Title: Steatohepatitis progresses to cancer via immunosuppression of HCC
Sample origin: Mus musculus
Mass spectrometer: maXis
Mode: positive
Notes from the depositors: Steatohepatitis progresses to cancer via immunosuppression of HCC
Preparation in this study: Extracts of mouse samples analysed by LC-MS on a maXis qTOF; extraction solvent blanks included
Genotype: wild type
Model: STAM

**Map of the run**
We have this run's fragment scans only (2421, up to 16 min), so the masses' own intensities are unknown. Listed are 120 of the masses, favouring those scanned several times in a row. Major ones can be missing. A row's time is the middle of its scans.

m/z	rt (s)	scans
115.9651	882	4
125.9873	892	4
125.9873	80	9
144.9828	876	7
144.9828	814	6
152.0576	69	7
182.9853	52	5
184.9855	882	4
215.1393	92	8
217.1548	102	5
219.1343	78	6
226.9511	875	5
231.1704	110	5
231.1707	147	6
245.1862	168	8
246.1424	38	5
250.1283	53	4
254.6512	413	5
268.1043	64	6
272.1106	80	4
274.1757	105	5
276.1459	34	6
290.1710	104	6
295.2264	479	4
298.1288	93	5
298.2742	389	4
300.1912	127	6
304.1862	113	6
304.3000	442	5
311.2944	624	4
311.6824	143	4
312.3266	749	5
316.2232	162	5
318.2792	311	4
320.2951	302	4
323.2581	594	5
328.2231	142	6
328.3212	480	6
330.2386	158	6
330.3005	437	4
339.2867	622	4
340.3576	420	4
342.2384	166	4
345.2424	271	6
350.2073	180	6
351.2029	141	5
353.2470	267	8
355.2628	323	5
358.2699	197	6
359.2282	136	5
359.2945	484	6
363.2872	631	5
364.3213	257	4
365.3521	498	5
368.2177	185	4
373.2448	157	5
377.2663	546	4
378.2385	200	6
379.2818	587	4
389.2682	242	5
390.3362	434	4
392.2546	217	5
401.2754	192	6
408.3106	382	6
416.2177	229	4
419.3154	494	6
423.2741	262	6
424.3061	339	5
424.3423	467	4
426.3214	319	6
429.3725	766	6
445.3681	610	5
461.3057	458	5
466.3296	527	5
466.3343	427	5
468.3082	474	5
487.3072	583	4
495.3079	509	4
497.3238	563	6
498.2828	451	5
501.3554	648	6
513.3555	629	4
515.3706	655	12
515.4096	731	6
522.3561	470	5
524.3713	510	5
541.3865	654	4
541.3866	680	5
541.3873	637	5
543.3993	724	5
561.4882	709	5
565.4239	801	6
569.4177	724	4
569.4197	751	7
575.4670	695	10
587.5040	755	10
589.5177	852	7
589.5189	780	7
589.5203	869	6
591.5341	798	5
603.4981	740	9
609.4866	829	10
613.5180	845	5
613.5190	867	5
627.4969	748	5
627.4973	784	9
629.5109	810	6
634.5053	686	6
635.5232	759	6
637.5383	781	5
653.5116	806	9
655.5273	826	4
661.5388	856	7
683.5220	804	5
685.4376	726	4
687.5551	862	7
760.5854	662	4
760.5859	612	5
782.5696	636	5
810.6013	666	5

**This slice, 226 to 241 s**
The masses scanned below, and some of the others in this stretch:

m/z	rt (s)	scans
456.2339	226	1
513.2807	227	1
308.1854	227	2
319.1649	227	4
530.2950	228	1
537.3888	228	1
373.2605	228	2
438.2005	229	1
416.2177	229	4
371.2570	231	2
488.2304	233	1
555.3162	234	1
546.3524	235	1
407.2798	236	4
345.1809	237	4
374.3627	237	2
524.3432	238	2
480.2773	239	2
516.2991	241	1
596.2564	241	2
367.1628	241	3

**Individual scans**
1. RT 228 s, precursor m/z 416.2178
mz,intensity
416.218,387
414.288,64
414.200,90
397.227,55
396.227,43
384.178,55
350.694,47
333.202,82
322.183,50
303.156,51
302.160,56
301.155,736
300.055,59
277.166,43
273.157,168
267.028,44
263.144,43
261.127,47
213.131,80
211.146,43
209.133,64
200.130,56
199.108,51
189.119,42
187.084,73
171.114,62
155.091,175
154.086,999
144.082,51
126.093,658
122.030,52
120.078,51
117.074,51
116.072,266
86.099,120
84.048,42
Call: C22H30N3O5+; most likely C22H29N3O5 as [M+H]+. No structure assigned. Confidence 0.73.
Peak assignments:
- m/z 120.078 C3H10N3O2+
- m/z 126.093 C7H12NO+
- m/z 144.082 C10H10N+
- m/z 154.086 C8H12NO2+
- m/z 171.114 C8H15N2O2+
- m/z 199.108 C9H15N2O3+
- m/z 200.130 C10H18NO3+
- m/z 209.133 C16H17+
- m/z 211.146 C11H19N2O2+
- m/z 263.144 C19H19O+
- m/z 301.155 C17H21N2O3+
- m/z 416.218 precursor

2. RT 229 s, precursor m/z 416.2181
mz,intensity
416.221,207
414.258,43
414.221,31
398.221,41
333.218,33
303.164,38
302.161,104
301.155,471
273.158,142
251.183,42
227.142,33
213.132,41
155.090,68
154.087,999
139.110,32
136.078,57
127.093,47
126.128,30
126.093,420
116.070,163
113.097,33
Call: C22H30N3O5+; most likely C22H29N3O5 as [M+H]+. No structure assigned. Confidence 0.94.
Peak assignments:
- m/z 116.070 C5H10NO2+
- m/z 154.087 C8H12NO2+
- m/z 301.155 C17H21N2O3+
- m/z 416.221 precursor

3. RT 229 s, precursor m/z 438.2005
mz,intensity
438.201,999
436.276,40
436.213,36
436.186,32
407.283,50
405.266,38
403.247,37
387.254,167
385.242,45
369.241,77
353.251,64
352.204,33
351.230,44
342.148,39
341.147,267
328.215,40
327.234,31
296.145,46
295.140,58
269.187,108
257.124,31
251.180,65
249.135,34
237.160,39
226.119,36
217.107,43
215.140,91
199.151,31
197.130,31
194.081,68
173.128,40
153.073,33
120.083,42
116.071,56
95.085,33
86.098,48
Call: Elutes with scan 1, and the two masses fit one molecule, C22H29N3O5, as [M+H]+ there and [M+Na]+ here. That would make the ion C22H29N3NaO5+.
Peak assignments:
- m/z 95.085 C7H11+
- m/z 116.071 C5H10NO2+
- m/z 173.128 C8H17N2O2+
- m/z 194.081 C10H12NO3+
- m/z 217.107 C10H17O5+
- m/z 226.119 C10H16N3O3+
- m/z 237.160 C13H21N2O2+
- m/z 251.180 C19H23+
- m/z 328.215 C20H28N2O2+•
- m/z 341.147 C17H22N2NaO4+ (C5H7NO lost)
- m/z 352.204 C21H26N3O2+ (CH3NaO3 lost)
- m/z 438.201 precursor

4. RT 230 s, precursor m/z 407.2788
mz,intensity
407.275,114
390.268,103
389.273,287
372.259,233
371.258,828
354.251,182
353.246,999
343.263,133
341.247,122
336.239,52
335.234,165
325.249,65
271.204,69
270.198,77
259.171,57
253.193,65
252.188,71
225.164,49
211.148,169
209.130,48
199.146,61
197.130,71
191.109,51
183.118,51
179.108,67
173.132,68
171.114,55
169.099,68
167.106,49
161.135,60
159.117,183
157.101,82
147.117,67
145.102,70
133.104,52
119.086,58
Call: The ion is C24H39O5+. A better scan would help confirm this.

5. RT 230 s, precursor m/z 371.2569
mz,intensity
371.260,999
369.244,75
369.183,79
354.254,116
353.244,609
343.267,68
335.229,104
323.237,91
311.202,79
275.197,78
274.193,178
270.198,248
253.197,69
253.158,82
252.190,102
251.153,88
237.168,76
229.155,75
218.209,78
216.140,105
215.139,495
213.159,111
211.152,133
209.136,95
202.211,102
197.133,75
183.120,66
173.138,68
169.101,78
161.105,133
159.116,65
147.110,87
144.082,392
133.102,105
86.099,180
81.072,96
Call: The ion is C24H35O3+. A better scan would help confirm this.

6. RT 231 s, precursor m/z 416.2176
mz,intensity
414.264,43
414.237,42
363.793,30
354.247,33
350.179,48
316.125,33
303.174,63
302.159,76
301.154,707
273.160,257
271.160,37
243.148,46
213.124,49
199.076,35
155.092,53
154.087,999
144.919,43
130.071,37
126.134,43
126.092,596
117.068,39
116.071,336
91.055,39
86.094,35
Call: C22H30N3O5+; most likely C22H29N3O5 as [M+H]+. No structure assigned. Confidence 0.94.
Peak assignments:
- m/z 116.071 C5H10NO2+
- m/z 126.092 C7H12NO+
- m/z 154.087 C8H12NO2+
- m/z 213.124 C10H17N2O3+
- m/z 273.160 C16H21N2O2+
- m/z 301.154 C17H21N2O3+

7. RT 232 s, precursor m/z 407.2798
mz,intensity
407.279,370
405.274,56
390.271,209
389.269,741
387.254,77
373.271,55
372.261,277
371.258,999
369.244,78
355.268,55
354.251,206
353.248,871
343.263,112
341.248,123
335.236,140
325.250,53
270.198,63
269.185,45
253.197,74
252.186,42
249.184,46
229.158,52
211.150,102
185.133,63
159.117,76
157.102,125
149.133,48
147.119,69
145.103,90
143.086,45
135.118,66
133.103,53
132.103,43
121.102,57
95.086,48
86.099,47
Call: The ion is C24H39O5+. Confidence 1.00.
Peak assignments:
- m/z 95.086 C7H11+
- m/z 121.102 C9H13+
- m/z 135.118 C10H15+
- m/z 143.086 C11H11+
- m/z 149.133 C11H17+
- m/z 157.102 C12H13+
- m/z 159.117 C12H15+
- m/z 185.133 C14H17+
- m/z 211.150 C16H19+
- m/z 249.184 C16H25O2+
- m/z 341.248 C23H33O2+
- m/z 343.263 C23H35O2+ (CH2O2 + H2O lost)
- m/z 353.248 C24H33O2+ (3 H2O lost)
- m/z 371.258 C24H35O3+ (2 H2O lost)
- m/z 389.269 C24H37O4+ (H2O lost)
- m/z 407.279 precursor

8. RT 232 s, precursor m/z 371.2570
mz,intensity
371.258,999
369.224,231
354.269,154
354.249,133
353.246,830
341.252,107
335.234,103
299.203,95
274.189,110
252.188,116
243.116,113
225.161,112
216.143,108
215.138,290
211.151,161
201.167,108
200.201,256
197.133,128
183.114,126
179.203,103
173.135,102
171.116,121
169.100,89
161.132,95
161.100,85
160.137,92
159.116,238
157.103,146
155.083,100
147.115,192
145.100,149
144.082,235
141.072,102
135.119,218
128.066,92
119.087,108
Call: The ion is C24H35O3+. Possibly formed in the source.

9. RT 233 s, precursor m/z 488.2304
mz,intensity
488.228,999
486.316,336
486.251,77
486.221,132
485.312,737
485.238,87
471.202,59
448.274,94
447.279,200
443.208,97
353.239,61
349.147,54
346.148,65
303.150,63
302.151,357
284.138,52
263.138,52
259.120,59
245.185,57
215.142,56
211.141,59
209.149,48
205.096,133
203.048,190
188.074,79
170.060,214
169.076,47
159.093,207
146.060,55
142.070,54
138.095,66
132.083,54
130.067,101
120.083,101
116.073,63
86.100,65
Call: Tentative composition C27H30N5O4+.

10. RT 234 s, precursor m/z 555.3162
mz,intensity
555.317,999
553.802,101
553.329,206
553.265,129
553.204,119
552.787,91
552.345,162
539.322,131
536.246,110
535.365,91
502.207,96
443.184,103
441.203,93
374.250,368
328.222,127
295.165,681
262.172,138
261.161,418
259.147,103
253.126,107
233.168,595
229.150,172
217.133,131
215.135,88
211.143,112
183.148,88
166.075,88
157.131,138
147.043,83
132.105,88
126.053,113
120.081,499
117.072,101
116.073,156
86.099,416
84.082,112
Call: Tentative composition C30H43N4O6+.

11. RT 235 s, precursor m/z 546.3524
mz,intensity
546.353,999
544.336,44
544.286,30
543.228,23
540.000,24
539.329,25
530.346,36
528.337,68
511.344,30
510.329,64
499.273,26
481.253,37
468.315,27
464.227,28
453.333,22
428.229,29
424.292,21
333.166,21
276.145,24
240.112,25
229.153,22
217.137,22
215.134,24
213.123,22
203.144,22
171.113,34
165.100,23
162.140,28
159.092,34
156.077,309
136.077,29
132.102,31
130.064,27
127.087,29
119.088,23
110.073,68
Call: C30H48N3O6+; most likely C30H47N3O6 as [M+H]+. No structure assigned. Confidence 0.81.
Peak assignments:
- m/z 110.073 C5H8N3+
- m/z 127.087 C6H11N2O+
- m/z 132.102 C6H14NO2+
- m/z 156.077 C6H10N3O2+
- m/z 159.092 C10H11N2+
- m/z 171.113 C8H15N2O2+
- m/z 203.144 C14H19O+
- m/z 276.145 C12H22NO6+
- m/z 453.333 C25H45N2O5+ (C5H3NO lost)
- m/z 546.353 precursor

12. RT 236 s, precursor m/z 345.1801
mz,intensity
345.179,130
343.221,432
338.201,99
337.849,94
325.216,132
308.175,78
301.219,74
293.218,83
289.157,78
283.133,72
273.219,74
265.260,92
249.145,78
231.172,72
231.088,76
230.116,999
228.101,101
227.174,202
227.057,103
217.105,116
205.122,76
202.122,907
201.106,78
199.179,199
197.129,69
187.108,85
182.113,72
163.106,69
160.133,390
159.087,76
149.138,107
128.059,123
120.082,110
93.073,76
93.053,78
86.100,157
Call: Tentative composition C19H25N2O4+. A better scan would help confirm this.

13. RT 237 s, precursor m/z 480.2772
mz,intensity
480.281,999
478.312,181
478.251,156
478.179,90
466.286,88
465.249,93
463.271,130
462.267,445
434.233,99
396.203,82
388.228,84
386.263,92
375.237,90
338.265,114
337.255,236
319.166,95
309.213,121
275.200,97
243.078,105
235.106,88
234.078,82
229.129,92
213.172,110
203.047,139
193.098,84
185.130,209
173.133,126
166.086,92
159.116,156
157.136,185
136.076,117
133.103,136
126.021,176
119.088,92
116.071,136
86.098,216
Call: Tentative composition C26H42NO5S+. Possibly formed in the source.

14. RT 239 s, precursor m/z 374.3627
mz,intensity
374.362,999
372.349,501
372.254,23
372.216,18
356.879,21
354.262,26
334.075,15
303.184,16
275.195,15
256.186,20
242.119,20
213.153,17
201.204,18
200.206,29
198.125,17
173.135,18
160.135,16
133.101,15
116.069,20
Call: Tentative composition C22H48NO3+.

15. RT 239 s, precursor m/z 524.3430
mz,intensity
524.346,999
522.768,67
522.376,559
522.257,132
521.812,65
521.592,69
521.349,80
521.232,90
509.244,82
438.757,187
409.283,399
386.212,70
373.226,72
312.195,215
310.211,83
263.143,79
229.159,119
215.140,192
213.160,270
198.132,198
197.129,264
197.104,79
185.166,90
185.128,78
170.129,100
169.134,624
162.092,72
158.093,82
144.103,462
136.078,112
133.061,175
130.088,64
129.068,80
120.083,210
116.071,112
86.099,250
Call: Tentative composition C26H46N5O6+. A better scan would help confirm this. Confidence 0.73.
Peak assignments:
- m/z 116.071 C5H10NO2+
- m/z 130.088 C6H12NO2+
- m/z 133.061 C4H9N2O3+
- m/z 144.103 C7H14NO2+
- m/z 158.093 C6H12N3O2+
- m/z 162.092 C10H12NO+
- m/z 169.134 C9H17N2O+
- m/z 170.129 C8H16N3O+
- m/z 185.166 C10H21N2O+
- m/z 197.104 C8H13N4O2+
- m/z 197.129 C10H17N2O2+
- m/z 213.160 C11H21N2O2+
- m/z 215.140 C10H19N2O3+
- m/z 229.159 C16H21O+
- m/z 312.195 C17H28O5+•
- m/z 373.226 C22H31NO4+•
- m/z 386.212 C23H30O5+•
- m/z 409.283 C21H37N4O4+
- m/z 524.346 precursor
Possible structures for C26H45N5O6 [M+H]+ (probability):
- 0.13 CC(C)CC(NC(=O)C(N)C(C)C)C(=O)N1CCCC1C(=O)NC(C(=O)N1CCCC1C(=O)O)C(C)C
- 0.04 CC(C)CC(NC(=O)C(NC(=O)C1CCCN1C(=O)C(N)C(C)C)C(C)C)C(=O)N1CCCC1C(=O)O
- 0.83 none of these

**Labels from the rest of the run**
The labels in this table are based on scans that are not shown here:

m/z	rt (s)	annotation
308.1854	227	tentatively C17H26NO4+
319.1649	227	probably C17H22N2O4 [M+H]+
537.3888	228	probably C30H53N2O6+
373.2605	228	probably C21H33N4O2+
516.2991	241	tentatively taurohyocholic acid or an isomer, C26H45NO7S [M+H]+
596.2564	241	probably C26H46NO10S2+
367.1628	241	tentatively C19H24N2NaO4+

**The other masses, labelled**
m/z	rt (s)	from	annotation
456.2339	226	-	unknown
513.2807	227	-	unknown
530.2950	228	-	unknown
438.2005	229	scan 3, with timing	probably [M+Na]+ of the molecule that gives 416.2177 (C22H29N3O5)
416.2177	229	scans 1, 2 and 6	probably C22H29N3O5 [M+H]+
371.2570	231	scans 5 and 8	probably C24H35O3+
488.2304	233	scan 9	tentatively C27H30N5O4+
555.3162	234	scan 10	tentatively C30H43N4O6+
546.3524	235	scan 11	probably C30H47N3O6 [M+H]+
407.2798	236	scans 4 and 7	probably C24H39O5+
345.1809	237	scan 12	tentatively C19H25N2O4+
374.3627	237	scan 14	tentatively C22H48NO3+
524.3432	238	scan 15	tentatively C26H46N5O6+
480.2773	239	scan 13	tentatively C26H42NO5S+

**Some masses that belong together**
- At 229 s, 2 masses probably come from one molecule, C22H29N3O5: 416.2177 [M+H]+ and 438.2005 [M+Na]+.